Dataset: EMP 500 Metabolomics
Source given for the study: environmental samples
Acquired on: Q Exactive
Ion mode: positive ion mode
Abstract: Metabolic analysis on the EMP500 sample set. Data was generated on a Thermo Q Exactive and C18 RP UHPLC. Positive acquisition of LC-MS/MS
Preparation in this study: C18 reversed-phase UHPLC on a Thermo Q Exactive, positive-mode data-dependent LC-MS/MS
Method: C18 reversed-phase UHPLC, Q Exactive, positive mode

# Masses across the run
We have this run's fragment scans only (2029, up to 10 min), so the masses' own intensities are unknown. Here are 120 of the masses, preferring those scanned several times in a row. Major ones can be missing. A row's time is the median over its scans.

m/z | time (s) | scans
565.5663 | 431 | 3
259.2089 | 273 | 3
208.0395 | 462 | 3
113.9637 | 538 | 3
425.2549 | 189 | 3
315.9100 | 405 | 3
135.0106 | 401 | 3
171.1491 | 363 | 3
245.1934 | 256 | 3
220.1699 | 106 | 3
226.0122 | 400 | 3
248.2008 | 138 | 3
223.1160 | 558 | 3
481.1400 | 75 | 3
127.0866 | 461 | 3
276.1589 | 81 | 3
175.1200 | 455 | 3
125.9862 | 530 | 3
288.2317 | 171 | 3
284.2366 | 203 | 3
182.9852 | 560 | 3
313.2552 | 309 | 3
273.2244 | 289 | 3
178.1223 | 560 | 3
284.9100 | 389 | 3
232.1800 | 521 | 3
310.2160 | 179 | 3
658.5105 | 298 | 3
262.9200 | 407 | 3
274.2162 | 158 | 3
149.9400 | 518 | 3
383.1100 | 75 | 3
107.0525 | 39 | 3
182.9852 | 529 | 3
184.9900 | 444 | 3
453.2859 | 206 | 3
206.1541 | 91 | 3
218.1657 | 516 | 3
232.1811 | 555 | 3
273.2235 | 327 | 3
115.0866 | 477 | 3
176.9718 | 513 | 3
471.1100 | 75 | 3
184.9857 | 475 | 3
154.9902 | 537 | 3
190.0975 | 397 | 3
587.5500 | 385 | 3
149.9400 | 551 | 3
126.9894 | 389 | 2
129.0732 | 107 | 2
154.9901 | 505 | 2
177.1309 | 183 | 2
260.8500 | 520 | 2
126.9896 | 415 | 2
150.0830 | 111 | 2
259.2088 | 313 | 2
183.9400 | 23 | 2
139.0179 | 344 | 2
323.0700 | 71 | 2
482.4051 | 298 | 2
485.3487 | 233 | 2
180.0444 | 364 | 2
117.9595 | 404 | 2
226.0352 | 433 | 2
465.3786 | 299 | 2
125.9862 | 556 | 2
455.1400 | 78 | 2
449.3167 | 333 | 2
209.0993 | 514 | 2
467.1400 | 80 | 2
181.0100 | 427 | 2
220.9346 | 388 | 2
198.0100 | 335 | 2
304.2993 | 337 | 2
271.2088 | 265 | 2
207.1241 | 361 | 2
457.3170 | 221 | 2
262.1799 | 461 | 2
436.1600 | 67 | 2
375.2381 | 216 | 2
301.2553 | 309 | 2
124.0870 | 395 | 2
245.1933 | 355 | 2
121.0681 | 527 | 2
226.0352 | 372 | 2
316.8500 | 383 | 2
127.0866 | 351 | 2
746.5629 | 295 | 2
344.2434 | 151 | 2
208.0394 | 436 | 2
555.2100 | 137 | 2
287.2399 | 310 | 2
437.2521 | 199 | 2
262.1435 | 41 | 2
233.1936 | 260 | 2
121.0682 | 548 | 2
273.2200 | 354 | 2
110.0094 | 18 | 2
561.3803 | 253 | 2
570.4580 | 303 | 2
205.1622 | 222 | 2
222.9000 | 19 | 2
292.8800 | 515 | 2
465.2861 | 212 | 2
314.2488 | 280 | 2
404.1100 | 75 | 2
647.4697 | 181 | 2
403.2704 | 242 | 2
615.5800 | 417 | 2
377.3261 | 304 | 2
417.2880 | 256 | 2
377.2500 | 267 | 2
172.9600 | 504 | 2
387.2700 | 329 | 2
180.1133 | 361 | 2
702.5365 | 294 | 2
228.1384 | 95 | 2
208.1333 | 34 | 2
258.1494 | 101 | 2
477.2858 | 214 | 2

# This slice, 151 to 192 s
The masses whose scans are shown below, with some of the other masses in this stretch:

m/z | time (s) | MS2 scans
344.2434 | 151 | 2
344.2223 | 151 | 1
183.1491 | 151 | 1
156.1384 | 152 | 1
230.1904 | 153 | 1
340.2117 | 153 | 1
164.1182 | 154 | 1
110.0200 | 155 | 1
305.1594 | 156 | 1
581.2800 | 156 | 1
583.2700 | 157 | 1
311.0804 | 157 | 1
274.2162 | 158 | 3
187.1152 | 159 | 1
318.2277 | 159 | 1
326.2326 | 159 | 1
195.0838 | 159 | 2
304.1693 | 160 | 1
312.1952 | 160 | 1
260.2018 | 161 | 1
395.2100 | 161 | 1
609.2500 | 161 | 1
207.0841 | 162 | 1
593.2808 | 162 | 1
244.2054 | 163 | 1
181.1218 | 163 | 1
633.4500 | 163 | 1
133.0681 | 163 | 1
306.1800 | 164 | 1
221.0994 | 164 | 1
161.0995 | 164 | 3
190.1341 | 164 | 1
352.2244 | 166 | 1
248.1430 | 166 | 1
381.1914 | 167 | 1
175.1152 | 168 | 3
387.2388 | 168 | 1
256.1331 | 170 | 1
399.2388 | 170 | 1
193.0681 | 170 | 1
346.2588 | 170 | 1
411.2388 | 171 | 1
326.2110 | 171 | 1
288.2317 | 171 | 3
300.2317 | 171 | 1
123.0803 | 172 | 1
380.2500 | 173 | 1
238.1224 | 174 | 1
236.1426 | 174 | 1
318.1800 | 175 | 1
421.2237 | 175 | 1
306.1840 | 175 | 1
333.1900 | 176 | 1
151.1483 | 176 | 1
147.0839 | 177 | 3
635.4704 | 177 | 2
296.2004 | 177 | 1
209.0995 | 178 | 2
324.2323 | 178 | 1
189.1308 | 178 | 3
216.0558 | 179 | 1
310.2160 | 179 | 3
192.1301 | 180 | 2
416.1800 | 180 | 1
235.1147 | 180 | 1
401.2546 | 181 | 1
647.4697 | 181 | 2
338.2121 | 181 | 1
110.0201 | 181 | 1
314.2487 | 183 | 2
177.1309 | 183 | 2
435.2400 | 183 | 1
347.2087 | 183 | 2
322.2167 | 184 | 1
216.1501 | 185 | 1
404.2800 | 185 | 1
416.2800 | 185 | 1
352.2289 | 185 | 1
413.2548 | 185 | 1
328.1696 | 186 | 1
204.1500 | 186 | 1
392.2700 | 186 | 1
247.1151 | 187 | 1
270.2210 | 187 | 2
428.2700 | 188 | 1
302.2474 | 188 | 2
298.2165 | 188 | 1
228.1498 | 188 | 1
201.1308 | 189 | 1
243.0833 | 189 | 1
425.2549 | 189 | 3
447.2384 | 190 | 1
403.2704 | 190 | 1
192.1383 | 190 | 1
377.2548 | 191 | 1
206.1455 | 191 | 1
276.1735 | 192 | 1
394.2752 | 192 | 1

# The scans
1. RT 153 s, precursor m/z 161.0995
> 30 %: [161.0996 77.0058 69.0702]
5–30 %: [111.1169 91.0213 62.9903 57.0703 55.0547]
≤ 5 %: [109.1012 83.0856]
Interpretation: Likely formula C8H16OS ([M+H]+, ion C8H17OS+). Estimated probability 0.85.
Structure candidates for C8H16OS [M+H]+, most likely first:
- 1-sulfinyloctane, CCCCCCCC=S=O (0.22)
- 3-butyl-1-oxido-2,3,4,5-tetrahydrothiophen-1-ium, CCCCC1CC[S+]([O-])C1 (0.04)
- 2,4,6-trimethylthiane 1-oxide, CC1CC(C)S(=O)C(C)C1 (0.04)
- other (0.70)
Peak formulas, by exact mass:
- m/z 55.0547 C4H7+ loss of C4H10OS
- m/z 57.0703 C4H9+ loss of C4H8OS
- m/z 62.9903 CH3OS+ loss of C7H14
- m/z 69.0702 C5H9+ loss of C3H8OS
- m/z 77.0058 C2H5OS+ loss of C6H12
- m/z 83.0856 C6H11+ loss of C2H6OS
- m/z 91.0213 C3H7OS+ loss of C5H10
- m/z 109.1012 C8H13+
- m/z 111.1169 C8H15+ loss of H2OS
- m/z 161.0996 C8H17OS+ precursor

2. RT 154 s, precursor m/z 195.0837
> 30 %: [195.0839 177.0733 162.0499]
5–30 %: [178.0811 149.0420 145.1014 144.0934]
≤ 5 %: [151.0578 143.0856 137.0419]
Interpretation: The ion is C11H15OS+. Estimated probability 1.00.
Peak formulas, by exact mass:
- m/z 137.0419 C8H9S+ loss of C3H6O
- m/z 143.0856 C11H11+
- m/z 144.0934 C11H12+•
- m/z 145.1014 C11H13+ loss of H2OS
- m/z 149.0420 C9H9S+ loss of C2H6O
- m/z 151.0578 C9H11S+ loss of C2H4O
- m/z 162.0499 C10H10S+•
- m/z 177.0733 C11H13S+ loss of H2O
- m/z 178.0811 C11H14S+•
- m/z 195.0839 C11H15OS+ precursor

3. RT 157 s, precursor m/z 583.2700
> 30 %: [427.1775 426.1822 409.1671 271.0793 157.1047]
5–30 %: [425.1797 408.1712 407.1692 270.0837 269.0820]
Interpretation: Unknown.

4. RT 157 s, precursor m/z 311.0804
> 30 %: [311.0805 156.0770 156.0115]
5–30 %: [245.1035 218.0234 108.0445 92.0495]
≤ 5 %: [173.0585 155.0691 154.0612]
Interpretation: [M+H]+ of Sulfadimethoxine (C12H14N4O4S); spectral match. COc1cc(NS(=O)(=O)c2ccc(N)cc2)nc(OC)n1 The spectrum does not separate it from Sulfadoxine (COc1ncnc(NS(=O)(=O)c2ccc(N)cc2)c1OC). Compound class: Benzene and substituted derivatives.
Peak formulas, by exact mass:
- m/z 92.0495 C6H6N+
- m/z 108.0445 C6H6NO+
- m/z 154.0612 C6H8N3O2+ loss of C6H7NO2S
- m/z 156.0115 C6H6NO2S+ loss of C6H9N3O2
- m/z 156.0770 C6H10N3O2+ loss of C6H5NO2S
- m/z 218.0234 C6H8N3O4S+ loss of C6H7N
- m/z 245.1035 C12H13N4O2+ loss of H2O2S
- m/z 311.0805 C12H15N4O4S+ precursor

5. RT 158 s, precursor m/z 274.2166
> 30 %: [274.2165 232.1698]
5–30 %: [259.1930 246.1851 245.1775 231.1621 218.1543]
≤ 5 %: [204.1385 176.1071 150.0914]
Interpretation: The ion is C18H28NO+. Estimated probability 0.98.
Peak formulas, by exact mass:
- m/z 150.0914 C9H12NO+ loss of C9H16
- m/z 176.1071 C11H14NO+ loss of C7H14
- m/z 204.1385 C13H18NO+ loss of C5H10
- m/z 218.1543 C14H20NO+ loss of C4H8
- m/z 231.1621 C15H21NO+•
- m/z 232.1698 C15H22NO+ loss of C3H6
- m/z 245.1775 C16H23NO+•
- m/z 246.1851 C16H24NO+ loss of C2H4
- m/z 259.1930 C17H25NO+•
- m/z 274.2165 C18H28NO+ precursor

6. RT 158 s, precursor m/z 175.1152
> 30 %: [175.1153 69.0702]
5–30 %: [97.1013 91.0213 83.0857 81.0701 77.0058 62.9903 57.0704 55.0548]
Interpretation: Likely formula C9H18OS ([M+H]+, ion C9H19OS+). Estimated probability 0.78.
Peak formulas, by exact mass:
- m/z 55.0548 C4H7+ loss of C5H12OS
- m/z 57.0704 C4H9+ loss of C5H10OS
- m/z 62.9903 CH3OS+ loss of C8H16
- m/z 69.0702 C5H9+ loss of C4H10OS
- m/z 77.0058 C2H5OS+ loss of C7H14
- m/z 81.0701 C6H9+
- m/z 83.0857 C6H11+ loss of C3H8OS
- m/z 91.0213 C3H7OS+ loss of C6H12
- m/z 97.1013 C7H13+ loss of C2H6OS
- m/z 175.1153 C9H19OS+ precursor

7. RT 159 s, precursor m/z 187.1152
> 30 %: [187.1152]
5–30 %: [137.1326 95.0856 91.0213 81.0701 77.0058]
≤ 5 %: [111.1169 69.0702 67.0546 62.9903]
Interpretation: The ion is C10H19OS+. Estimated probability 0.99.
Peak formulas, by exact mass:
- m/z 62.9903 CH3OS+ loss of C9H16
- m/z 67.0546 C5H7+ loss of C5H12OS
- m/z 69.0702 C5H9+ loss of C5H10OS
- m/z 77.0058 C2H5OS+ loss of C8H14
- m/z 81.0701 C6H9+ loss of C4H10OS
- m/z 91.0213 C3H7OS+ loss of C7H12
- m/z 95.0856 C7H11+ loss of C3H8OS
- m/z 111.1169 C8H15+ loss of C2H4OS
- m/z 137.1326 C10H17+ loss of H2OS
- m/z 187.1152 C10H19OS+ precursor

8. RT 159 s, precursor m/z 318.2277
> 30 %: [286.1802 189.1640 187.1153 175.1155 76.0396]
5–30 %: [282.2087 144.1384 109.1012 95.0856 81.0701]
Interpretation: Likely formula C16H31NO5 ([M+H]+, ion C16H32NO5+). Estimated probability 0.86. Class: Carboxylic acids and derivatives. A better scan would help confirm this.
Structure candidates for C16H31NO5 [M+H]+, most likely first:
- CC(C)CC(NC(=O)CC(O)CCCCCCCO)C(=O)O (in silico) (0.11)
- CC(C)CC(NC(=O)CC(O)CCCCCC(C)O)C(=O)O (in silico) (0.04)
- CCC(C)C(NC(=O)CC(O)CCCCCCCO)C(=O)O (in silico) (0.04)
- other (0.81)
Peak formulas, by exact mass:
- m/z 76.0396 C2H6NO2+
- m/z 81.0701 C6H9+
- m/z 95.0856 C7H11+
- m/z 109.1012 C8H13+
- m/z 144.1384 C8H18NO+ loss of C8H14O4
- m/z 189.1640 C14H21+

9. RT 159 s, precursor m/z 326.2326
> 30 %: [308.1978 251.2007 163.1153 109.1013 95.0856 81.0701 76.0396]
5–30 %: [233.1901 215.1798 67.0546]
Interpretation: Tentatively the lipid FA 16:2;O amide of glycine (C18H31NO4, [M+H]+). Estimated probability 0.69.
Peak formulas, by exact mass:
- m/z 67.0546 C5H7+
- m/z 76.0396 C2H6NO2+
- m/z 81.0701 C6H9+
- m/z 95.0856 C7H11+
- m/z 109.1013 C8H13+
- m/z 215.1798 C16H23+
- m/z 233.1901 C16H25O+ loss of C2H7NO3
- m/z 251.2007 C16H27O2+ loss of C2H5NO2
- m/z 308.1978 C18H28O4+•

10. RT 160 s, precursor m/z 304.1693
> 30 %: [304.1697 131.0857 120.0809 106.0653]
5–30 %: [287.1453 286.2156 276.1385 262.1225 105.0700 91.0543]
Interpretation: Ion formula probably C21H22NO+. Estimated probability 0.84.
Peak formulas, by exact mass:
- m/z 91.0543 C7H7+
- m/z 105.0700 C8H9+ loss of C13H13NO
- m/z 106.0653 C7H8N+ loss of C14H14O
- m/z 120.0809 C8H10N+ loss of C13H12O
- m/z 131.0857 C10H11+ loss of C11H11NO
- m/z 262.1225 C18H16NO+ loss of C3H6
- m/z 276.1385 C19H18NO+ loss of C2H4
- m/z 304.1697 C21H22NO+ precursor

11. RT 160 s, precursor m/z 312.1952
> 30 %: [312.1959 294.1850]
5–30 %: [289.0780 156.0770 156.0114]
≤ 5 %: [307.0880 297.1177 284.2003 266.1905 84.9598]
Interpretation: Ion formula probably C20H26NO2+.

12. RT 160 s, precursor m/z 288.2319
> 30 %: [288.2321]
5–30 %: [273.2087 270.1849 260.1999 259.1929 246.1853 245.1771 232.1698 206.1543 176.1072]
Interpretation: Likely formula C19H29NO ([M+H]+, ion C19H30NO+). Estimated probability 0.87.
Peak formulas, by exact mass:
- m/z 176.1072 C11H14NO+ loss of C8H16
- m/z 206.1543 C13H20NO+ loss of C6H10
- m/z 232.1698 C15H22NO+ loss of C4H8
- m/z 245.1771 C16H23NO+•
- m/z 246.1853 C16H24NO+ loss of C3H6
- m/z 259.1929 C17H25NO+•
- m/z 260.1999 C17H26NO+ loss of C2H4
- m/z 273.2087 C18H27NO+•
- m/z 288.2321 C19H30NO+ precursor

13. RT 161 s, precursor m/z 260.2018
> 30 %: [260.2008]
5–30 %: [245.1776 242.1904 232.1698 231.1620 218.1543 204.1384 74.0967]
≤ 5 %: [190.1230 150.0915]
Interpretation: The ion is C17H26NO+. Estimated probability 1.00.
Peak formulas, by exact mass:
- m/z 74.0967 C4H12N+ loss of C13H14O
- m/z 150.0915 C9H12NO+ loss of C8H14
- m/z 190.1230 C12H16NO+ loss of C5H10
- m/z 204.1384 C13H18NO+ loss of C4H8
- m/z 218.1543 C14H20NO+ loss of C3H6
- m/z 231.1620 C15H21NO+•
- m/z 232.1698 C15H22NO+ loss of C2H4
- m/z 242.1904 C17H24N+ loss of H2O
- m/z 245.1776 C16H23NO+•
- m/z 260.2008 C17H26NO+ precursor

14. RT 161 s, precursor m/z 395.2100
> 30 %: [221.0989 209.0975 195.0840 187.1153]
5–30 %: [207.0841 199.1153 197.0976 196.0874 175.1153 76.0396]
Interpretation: By mass alone: 76.0396 C2H6NO2+.

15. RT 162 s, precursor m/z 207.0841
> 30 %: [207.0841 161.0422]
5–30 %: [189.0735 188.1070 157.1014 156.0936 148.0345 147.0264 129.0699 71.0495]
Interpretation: The ion is C12H15OS+. Estimated probability 0.98.
Peak formulas, by exact mass:
- m/z 71.0495 C4H7O+ loss of C8H8S
- m/z 129.0699 C10H9+ loss of C2H6OS
- m/z 147.0264 C9H7S+ loss of C3H8O
- m/z 148.0345 C9H8S+•
- m/z 156.0936 C12H12+•
- m/z 157.1014 C12H13+ loss of H2OS
- m/z 161.0422 C10H9S+ loss of C2H6O
- m/z 189.0735 C12H13S+ loss of H2O
- m/z 207.0841 C12H15OS+ precursor

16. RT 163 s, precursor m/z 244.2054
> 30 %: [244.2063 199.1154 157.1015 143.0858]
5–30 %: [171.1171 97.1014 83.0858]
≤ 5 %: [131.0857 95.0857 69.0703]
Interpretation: The ion is C17H26N+. Estimated probability 0.99.
Peak formulas, by exact mass:
- m/z 69.0703 C5H9+ loss of C12H17N
- m/z 83.0858 C6H11+ loss of C11H15N
- m/z 95.0857 C7H11+ loss of C10H15N
- m/z 97.1014 C7H13+ loss of C10H13N
- m/z 131.0857 C10H11+ loss of C7H15N
- m/z 143.0858 C11H11+ loss of C6H15N
- m/z 157.1015 C12H13+ loss of C5H13N
- m/z 171.1171 C13H15+ loss of C4H11N
- m/z 244.2063 C17H26N+ precursor

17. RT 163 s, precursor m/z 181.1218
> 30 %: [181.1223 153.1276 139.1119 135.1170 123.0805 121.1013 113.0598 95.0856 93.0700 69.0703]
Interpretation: The ion is C11H17O2+. Estimated probability 1.00.
Peak formulas, by exact mass:
- m/z 69.0703 C5H9+ loss of C6H8O2
- m/z 93.0700 C7H9+ loss of C4H8O2
- m/z 95.0856 C7H11+ loss of C4H6O2
- m/z 113.0598 C6H9O2+ loss of C5H8
- m/z 121.1013 C9H13+ loss of C2H4O2
- m/z 123.0805 C8H11O+ loss of C3H6O
- m/z 135.1170 C10H15+ loss of CH2O2
- m/z 139.1119 C9H15O+ loss of C2H2O
- m/z 153.1276 C10H17O+ loss of CO
- m/z 181.1223 C11H17O2+ precursor

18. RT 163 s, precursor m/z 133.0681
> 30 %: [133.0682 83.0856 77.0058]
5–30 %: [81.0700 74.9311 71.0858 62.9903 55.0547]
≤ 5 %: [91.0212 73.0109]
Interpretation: Likely formula C6H12OS ([M+H]+, ion C6H13OS+). Estimated probability 0.87.
Structure candidates for C6H12OS [M+H]+, most likely first:
- 1-sulfinylhexane, CCCCCC=S=O (0.37)
- 3-methyl-1-sulfinylpentane, CCC(C)CC=S=O (0.14)
- other (0.49)
Peak formulas, by exact mass:
- m/z 55.0547 C4H7+ loss of C2H6OS
- m/z 62.9903 CH3OS+ loss of C5H10
- m/z 71.0858 C5H11+ loss of CH2OS
- m/z 73.0109 C3H5S+ loss of C3H8O
- m/z 77.0058 C2H5OS+ loss of C4H8
- m/z 81.0700 C6H9+
- m/z 83.0856 C6H11+ loss of H2OS
- m/z 91.0212 C3H7OS+ loss of C3H6
- m/z 133.0682 C6H13OS+ precursor

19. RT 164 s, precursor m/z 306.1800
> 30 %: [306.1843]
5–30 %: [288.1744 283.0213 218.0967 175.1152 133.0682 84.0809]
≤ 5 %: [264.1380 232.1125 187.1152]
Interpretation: By mass alone: 84.0809 C5H10N+. Commonly read as 84.0809 (lysine or pipecolate immonium), though other structures fit.

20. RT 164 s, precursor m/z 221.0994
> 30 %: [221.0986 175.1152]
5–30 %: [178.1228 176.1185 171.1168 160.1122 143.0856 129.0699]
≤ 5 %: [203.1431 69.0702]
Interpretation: Ion formula probably C13H17OS+. A better scan would help confirm this.

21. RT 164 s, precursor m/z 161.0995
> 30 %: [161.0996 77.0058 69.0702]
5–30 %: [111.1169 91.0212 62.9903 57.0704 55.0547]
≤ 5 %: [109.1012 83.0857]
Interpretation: Likely formula C8H16OS ([M+H]+, ion C8H17OS+). Estimated probability 0.85.
Structure candidates for C8H16OS [M+H]+, most likely first:
- 1-sulfinyloctane, CCCCCCCC=S=O (0.22)
- 3-butyl-1-oxido-2,3,4,5-tetrahydrothiophen-1-ium, CCCCC1CC[S+]([O-])C1 (0.04)
- 2,4,6-trimethylthiane 1-oxide, CC1CC(C)S(=O)C(C)C1 (0.04)
- other (0.70)
Peak formulas, by exact mass:
- m/z 55.0547 C4H7+ loss of C4H10OS
- m/z 57.0704 C4H9+ loss of C4H8OS
- m/z 62.9903 CH3OS+ loss of C7H14
- m/z 69.0702 C5H9+ loss of C3H8OS
- m/z 77.0058 C2H5OS+ loss of C6H12
- m/z 83.0857 C6H11+ loss of C2H6OS
- m/z 91.0212 C3H7OS+ loss of C5H10
- m/z 109.1012 C8H13+
- m/z 111.1169 C8H15+ loss of H2OS
- m/z 161.0996 C8H17OS+ precursor

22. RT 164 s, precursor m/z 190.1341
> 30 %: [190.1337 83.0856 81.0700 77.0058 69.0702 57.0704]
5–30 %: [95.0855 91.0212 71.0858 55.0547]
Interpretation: Likely formula C10H20OS ([M+H]+, ion C10H21OS+). What was isolated is the M+1 isotope of that ion. Estimated probability 0.84.

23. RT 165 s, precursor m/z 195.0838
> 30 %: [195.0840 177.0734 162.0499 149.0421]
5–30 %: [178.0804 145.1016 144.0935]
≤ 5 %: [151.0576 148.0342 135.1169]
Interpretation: Likely formula C11H14OS ([M+H]+, ion C11H15OS+). Estimated probability 0.87.
Peak formulas, by exact mass:
- m/z 135.1169 C10H15+ loss of COS
- m/z 144.0935 C11H12+•
- m/z 145.1016 C11H13+ loss of H2OS
- m/z 149.0421 C9H9S+ loss of C2H6O
- m/z 151.0576 C9H11S+ loss of C2H4O
- m/z 162.0499 C10H10S+•
- m/z 177.0734 C11H13S+ loss of H2O
- m/z 178.0804 C11H14S+•
- m/z 195.0840 C11H15OS+ precursor

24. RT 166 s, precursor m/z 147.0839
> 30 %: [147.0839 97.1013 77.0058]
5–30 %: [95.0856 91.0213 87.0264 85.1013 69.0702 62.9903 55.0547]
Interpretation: Likely formula C7H14OS ([M+H]+, ion C7H15OS+). Estimated probability 0.85.
Peak formulas, by exact mass:
- m/z 55.0547 C4H7+ loss of C3H8OS
- m/z 62.9903 CH3OS+ loss of C6H12
- m/z 69.0702 C5H9+ loss of C2H6OS
- m/z 77.0058 C2H5OS+ loss of C5H10
- m/z 85.1013 C6H13+ loss of CH2OS
- m/z 87.0264 C4H7S+ loss of C3H8O
- m/z 91.0213 C3H7OS+ loss of C4H8
- m/z 95.0856 C7H11+
- m/z 97.1013 C7H13+ loss of H2OS
- m/z 147.0839 C7H15OS+ precursor

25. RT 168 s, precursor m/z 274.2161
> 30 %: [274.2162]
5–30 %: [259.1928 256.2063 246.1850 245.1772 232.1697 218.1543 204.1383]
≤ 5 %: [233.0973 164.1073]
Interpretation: Likely formula C18H27NO ([M+H]+, ion C18H28NO+). Estimated probability 0.89.
Peak formulas, by exact mass:
- m/z 164.1073 C10H14NO+ loss of C8H14
- m/z 204.1383 C13H18NO+ loss of C5H10
- m/z 218.1543 C14H20NO+ loss of C4H8
- m/z 232.1697 C15H22NO+ loss of C3H6
- m/z 245.1772 C16H23NO+•
- m/z 246.1850 C16H24NO+ loss of C2H4
- m/z 256.2063 C18H26N+ loss of H2O
- m/z 259.1928 C17H25NO+•
- m/z 274.2162 C18H28NO+ precursor

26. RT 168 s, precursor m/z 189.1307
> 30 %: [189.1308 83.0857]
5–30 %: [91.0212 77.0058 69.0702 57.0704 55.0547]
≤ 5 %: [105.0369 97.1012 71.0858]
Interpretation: Likely formula C10H20OS ([M+H]+, ion C10H21OS+). Estimated probability 0.91.
Peak formulas, by exact mass:
- m/z 55.0547 C4H7+ loss of C6H14OS
- m/z 57.0704 C4H9+ loss of C6H12OS
- m/z 69.0702 C5H9+ loss of C5H12OS
- m/z 71.0858 C5H11+ loss of C5H10OS
- m/z 77.0058 C2H5OS+ loss of C8H16
- m/z 83.0857 C6H11+ loss of C4H10OS
- m/z 91.0212 C3H7OS+ loss of C7H14
- m/z 97.1012 C7H13+ loss of C3H8OS
- m/z 105.0369 C4H9OS+ loss of C6H12
- m/z 189.1308 C10H21OS+ precursor

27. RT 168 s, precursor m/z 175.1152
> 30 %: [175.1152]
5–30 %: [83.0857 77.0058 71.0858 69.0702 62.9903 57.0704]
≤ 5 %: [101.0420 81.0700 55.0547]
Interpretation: Likely formula C9H18OS ([M+H]+, ion C9H19OS+). Estimated probability 0.77.
Peak formulas, by exact mass:
- m/z 55.0547 C4H7+ loss of C5H12OS
- m/z 57.0704 C4H9+ loss of C5H10OS
- m/z 62.9903 CH3OS+ loss of C8H16
- m/z 69.0702 C5H9+ loss of C4H10OS
- m/z 71.0858 C5H11+ loss of C4H8OS
- m/z 77.0058 C2H5OS+ loss of C7H14
- m/z 81.0700 C6H9+
- m/z 83.0857 C6H11+ loss of C3H8OS
- m/z 101.0420 C5H9S+ loss of C4H10O
- m/z 175.1152 C9H19OS+ precursor

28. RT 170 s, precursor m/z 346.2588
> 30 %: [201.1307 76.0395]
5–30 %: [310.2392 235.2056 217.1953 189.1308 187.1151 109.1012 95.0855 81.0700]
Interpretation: Likely formula C18H35NO5 ([M+H]+, ion C18H36NO5+). Estimated probability 0.96. Class: Carboxylic acids and derivatives.
Peak formulas, by exact mass:
- m/z 76.0395 C2H6NO2+
- m/z 81.0700 C6H9+
- m/z 95.0855 C7H11+
- m/z 109.1012 C8H13+
- m/z 217.1953 C16H25+
- m/z 235.2056 C16H27O+
- m/z 310.2392 C18H32NO3+ loss of 2 H2O

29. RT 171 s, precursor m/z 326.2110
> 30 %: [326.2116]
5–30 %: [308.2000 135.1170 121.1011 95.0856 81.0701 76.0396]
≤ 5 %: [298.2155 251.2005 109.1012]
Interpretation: Likely formula C21H27NO2 ([M+H]+, ion C21H28NO2+). Estimated probability 0.83.
Peak formulas, by exact mass:
- m/z 76.0396 C2H6NO2+
- m/z 81.0701 C6H9+
- m/z 95.0856 C7H11+
- m/z 109.1012 C8H13+
- m/z 121.1011 C9H13+
- m/z 135.1170 C10H15+ loss of C11H13NO2
- m/z 298.2155 C20H28NO+ loss of CO
- m/z 308.2000 C21H26NO+ loss of H2O
- m/z 326.2116 C21H28NO2+ precursor

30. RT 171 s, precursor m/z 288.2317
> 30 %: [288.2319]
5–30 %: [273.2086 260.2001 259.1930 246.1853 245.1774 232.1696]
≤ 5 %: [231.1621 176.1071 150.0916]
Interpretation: The ion is C19H30NO+. Estimated probability 1.00.
Peak formulas, by exact mass:
- m/z 150.0916 C9H12NO+ loss of C10H18
- m/z 176.1071 C11H14NO+ loss of C8H16
- m/z 231.1621 C15H21NO+•
- m/z 232.1696 C15H22NO+ loss of C4H8
- m/z 245.1774 C16H23NO+•
- m/z 246.1853 C16H24NO+ loss of C3H6
- m/z 259.1930 C17H25NO+•
- m/z 260.2001 C17H26NO+ loss of C2H4
- m/z 273.2086 C18H27NO+•
- m/z 288.2319 C19H30NO+ precursor

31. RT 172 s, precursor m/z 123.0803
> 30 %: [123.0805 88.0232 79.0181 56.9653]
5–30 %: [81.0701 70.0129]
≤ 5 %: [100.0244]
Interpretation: Likely formula C8H10O ([M+H]+, ion C8H11O+). Estimated probability 0.98.
Peak formulas, by exact mass:
- m/z 79.0181 C5H3O+ loss of C3H8
- m/z 81.0701 C6H9+ loss of C2H2O
- m/z 123.0805 C8H11O+ precursor

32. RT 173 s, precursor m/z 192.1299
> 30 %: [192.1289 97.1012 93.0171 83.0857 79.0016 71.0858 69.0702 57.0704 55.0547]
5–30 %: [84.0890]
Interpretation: No annotation.

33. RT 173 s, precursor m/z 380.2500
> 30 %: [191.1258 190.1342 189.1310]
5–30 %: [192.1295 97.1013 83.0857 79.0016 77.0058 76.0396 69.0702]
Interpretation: By mass alone: 97.1013 C7H13+, 83.0857 C6H11+, 76.0396 C2H6NO2+, 69.0702 C5H9+.

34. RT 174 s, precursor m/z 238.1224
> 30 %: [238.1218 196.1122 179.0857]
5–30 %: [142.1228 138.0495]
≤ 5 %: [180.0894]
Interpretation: Ion formula probably C16H16NO+. Estimated probability 0.68.
Peak formulas, by exact mass:
- m/z 179.0857 C14H11+ loss of C2H5NO
- m/z 196.1122 C14H14N+ loss of C2H2O
- m/z 238.1218 C16H16NO+ precursor

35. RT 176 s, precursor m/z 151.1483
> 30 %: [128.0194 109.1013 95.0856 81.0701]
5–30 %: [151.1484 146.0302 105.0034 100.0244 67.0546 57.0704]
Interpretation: The ion is C11H19+. Estimated probability 1.00.
Peak formulas, by exact mass:
- m/z 57.0704 C4H9+ loss of C7H10
- m/z 67.0546 C5H7+ loss of C6H12
- m/z 81.0701 C6H9+ loss of C5H10
- m/z 95.0856 C7H11+ loss of C4H8
- m/z 109.1013 C8H13+ loss of C3H6
- m/z 151.1484 C11H19+ precursor

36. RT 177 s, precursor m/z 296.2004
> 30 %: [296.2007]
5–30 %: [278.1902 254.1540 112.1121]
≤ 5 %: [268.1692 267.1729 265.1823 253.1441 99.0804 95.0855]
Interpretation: Ion formula probably C20H26NO+. Estimated probability 0.81.
Peak formulas, by exact mass:
- m/z 95.0855 C7H11+
- m/z 99.0804 C6H11O+ loss of C14H15N
- m/z 112.1121 C7H14N+ loss of C13H12O
- m/z 254.1540 C17H20NO+ loss of C3H6
- m/z 265.1823 C19H23N+•
- m/z 267.1729 C19H23O+ loss of CH3N
- m/z 268.1692 C18H22NO+ loss of C2H4
- m/z 278.1902 C20H24N+ loss of H2O
- m/z 296.2007 C20H26NO+ precursor

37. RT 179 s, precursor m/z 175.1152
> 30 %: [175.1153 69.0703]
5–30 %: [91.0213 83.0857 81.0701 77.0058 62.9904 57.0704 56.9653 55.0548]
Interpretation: Likely formula C9H18OS ([M+H]+, ion C9H19OS+). Estimated probability 0.77.
Peak formulas, by exact mass:
- m/z 55.0548 C4H7+ loss of C5H12OS
- m/z 57.0704 C4H9+ loss of C5H10OS
- m/z 62.9904 CH3OS+ loss of C8H16
- m/z 69.0703 C5H9+ loss of C4H10OS
- m/z 77.0058 C2H5OS+ loss of C7H14
- m/z 81.0701 C6H9+
- m/z 83.0857 C6H11+ loss of C3H8OS
- m/z 91.0213 C3H7OS+ loss of C6H12
- m/z 175.1153 C9H19OS+ precursor

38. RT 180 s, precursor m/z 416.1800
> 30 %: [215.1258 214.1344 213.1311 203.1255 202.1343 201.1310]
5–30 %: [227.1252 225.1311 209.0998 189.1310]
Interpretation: No annotation.

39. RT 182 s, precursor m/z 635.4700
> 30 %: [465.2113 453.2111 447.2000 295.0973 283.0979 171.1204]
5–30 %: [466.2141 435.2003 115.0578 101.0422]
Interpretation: No confident match or formula.

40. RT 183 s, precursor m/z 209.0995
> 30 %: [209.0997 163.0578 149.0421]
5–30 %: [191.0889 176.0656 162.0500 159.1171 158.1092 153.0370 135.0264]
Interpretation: The ion is C12H17OS+. Estimated probability 0.99.
Peak formulas, by exact mass:
- m/z 135.0264 C8H7S+ loss of C4H10O
- m/z 149.0421 C9H9S+ loss of C3H8O
- m/z 153.0370 C8H9OS+ loss of C4H8
- m/z 158.1092 C12H14+•
- m/z 159.1171 C12H15+ loss of H2OS
- m/z 162.0500 C10H10S+•
- m/z 163.0578 C10H11S+ loss of C2H6O
- m/z 176.0656 C11H12S+•
- m/z 191.0889 C12H15S+ loss of H2O
- m/z 209.0997 C12H17OS+ precursor

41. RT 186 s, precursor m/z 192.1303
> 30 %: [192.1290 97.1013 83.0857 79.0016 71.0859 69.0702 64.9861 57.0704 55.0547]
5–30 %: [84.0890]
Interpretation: Not annotated.

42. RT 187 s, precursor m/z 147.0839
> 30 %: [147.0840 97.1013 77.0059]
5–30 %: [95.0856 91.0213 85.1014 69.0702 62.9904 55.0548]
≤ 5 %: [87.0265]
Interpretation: Likely formula C7H14OS ([M+H]+, ion C7H15OS+). Estimated probability 0.85.
Peak formulas, by exact mass:
- m/z 55.0548 C4H7+ loss of C3H8OS
- m/z 62.9904 CH3OS+ loss of C6H12
- m/z 69.0702 C5H9+ loss of C2H6OS
- m/z 77.0059 C2H5OS+ loss of C5H10
- m/z 85.1014 C6H13+ loss of CH2OS
- m/z 87.0265 C4H7S+ loss of C3H8O
- m/z 91.0213 C3H7OS+ loss of C4H8
- m/z 95.0856 C7H11+
- m/z 97.1013 C7H13+ loss of H2OS
- m/z 147.0840 C7H15OS+ precursor

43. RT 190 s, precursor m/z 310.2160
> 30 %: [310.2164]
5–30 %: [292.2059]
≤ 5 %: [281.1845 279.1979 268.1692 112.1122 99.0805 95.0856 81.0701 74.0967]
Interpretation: The ion is C21H28NO+. Estimated probability 0.98.
Peak formulas, by exact mass:
- m/z 74.0967 C4H12N+
- m/z 81.0701 C6H9+
- m/z 95.0856 C7H11+
- m/z 99.0805 C6H11O+
- m/z 112.1122 C7H14N+ loss of C14H14O
- m/z 268.1692 C18H22NO+ loss of C3H6
- m/z 279.1979 C20H25N+•
- m/z 292.2059 C21H26N+ loss of H2O
- m/z 310.2164 C21H28NO+ precursor

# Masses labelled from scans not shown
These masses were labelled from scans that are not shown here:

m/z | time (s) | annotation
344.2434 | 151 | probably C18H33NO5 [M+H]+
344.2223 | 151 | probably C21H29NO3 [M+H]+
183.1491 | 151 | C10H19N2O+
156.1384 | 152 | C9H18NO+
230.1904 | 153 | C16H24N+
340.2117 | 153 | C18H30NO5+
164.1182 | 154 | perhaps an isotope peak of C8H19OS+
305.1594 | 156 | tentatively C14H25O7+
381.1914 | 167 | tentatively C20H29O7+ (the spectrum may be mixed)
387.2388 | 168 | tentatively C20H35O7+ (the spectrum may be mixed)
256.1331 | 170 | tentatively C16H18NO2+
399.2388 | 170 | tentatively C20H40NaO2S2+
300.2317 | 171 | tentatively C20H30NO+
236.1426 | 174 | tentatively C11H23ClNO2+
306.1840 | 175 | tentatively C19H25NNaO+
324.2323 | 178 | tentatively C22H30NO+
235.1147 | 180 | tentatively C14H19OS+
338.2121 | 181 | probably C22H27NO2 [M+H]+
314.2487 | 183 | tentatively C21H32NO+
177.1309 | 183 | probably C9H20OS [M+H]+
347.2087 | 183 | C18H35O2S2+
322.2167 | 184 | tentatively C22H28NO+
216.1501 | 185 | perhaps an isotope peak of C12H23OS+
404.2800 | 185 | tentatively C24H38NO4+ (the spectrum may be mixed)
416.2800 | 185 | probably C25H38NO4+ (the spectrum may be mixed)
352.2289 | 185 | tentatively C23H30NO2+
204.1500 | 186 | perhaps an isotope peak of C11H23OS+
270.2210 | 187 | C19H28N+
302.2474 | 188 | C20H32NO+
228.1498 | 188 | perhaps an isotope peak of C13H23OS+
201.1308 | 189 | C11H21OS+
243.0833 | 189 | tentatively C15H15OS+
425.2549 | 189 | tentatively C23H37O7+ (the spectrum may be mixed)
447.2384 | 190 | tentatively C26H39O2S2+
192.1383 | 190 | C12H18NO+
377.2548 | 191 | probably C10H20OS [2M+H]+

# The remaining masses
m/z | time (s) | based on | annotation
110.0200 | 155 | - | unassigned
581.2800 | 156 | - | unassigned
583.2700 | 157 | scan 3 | unassigned
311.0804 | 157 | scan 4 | putatively Sulfadimethoxine or an isomer, C12H14N4O4S [M+H]+, often an added standard
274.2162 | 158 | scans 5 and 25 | probably C18H27NO [M+H]+
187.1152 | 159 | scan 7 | C10H19OS+
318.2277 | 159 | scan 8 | probably C16H31NO5 [M+H]+
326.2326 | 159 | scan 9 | tentatively FA 16:2;O amide of glycine, C18H31NO4 [M+H]+
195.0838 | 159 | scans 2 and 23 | probably C11H14OS [M+H]+
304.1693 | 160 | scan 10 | tentatively C21H22NO+
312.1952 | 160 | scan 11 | tentatively C20H26NO2+
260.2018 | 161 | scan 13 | C17H26NO+
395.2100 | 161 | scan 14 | unassigned
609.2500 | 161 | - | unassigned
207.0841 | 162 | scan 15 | C12H15OS+
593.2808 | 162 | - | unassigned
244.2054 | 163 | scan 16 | C17H26N+
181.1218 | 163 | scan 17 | C11H17O2+
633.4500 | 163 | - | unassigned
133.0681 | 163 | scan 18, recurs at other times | probably C6H12OS [M+H]+ (perhaps background, or a peak's tail)
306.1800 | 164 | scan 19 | unassigned
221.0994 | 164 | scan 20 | tentatively C13H17OS+
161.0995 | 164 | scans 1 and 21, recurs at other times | probably C8H16OS [M+H]+ (perhaps background, or a peak's tail)
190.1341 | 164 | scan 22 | perhaps an isotope peak of C10H21OS+
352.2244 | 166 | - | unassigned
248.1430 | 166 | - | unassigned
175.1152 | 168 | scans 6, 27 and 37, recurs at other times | probably C9H18OS [M+H]+ (perhaps background, or a peak's tail)
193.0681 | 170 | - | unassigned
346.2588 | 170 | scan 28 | probably C18H35NO5 [M+H]+
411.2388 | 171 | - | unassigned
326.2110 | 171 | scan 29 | probably C21H27NO2 [M+H]+
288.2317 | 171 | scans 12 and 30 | probably C19H29NO [M+H]+
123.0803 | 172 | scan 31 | probably C8H10O [M+H]+
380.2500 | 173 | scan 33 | unassigned
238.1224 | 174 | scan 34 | tentatively C16H16NO+
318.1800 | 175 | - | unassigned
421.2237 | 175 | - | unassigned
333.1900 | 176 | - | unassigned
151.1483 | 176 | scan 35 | C11H19+
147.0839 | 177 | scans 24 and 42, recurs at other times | probably C7H14OS [M+H]+ (perhaps background, or a peak's tail)
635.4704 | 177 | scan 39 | unassigned
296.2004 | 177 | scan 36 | tentatively C20H26NO+
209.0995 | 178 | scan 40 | C12H17OS+
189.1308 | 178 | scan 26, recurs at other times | probably C10H20OS [M+H]+ (perhaps background, or a peak's tail)
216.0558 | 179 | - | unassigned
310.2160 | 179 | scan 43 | C21H28NO+
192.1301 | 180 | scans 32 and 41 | unassigned
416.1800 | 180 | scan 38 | unassigned
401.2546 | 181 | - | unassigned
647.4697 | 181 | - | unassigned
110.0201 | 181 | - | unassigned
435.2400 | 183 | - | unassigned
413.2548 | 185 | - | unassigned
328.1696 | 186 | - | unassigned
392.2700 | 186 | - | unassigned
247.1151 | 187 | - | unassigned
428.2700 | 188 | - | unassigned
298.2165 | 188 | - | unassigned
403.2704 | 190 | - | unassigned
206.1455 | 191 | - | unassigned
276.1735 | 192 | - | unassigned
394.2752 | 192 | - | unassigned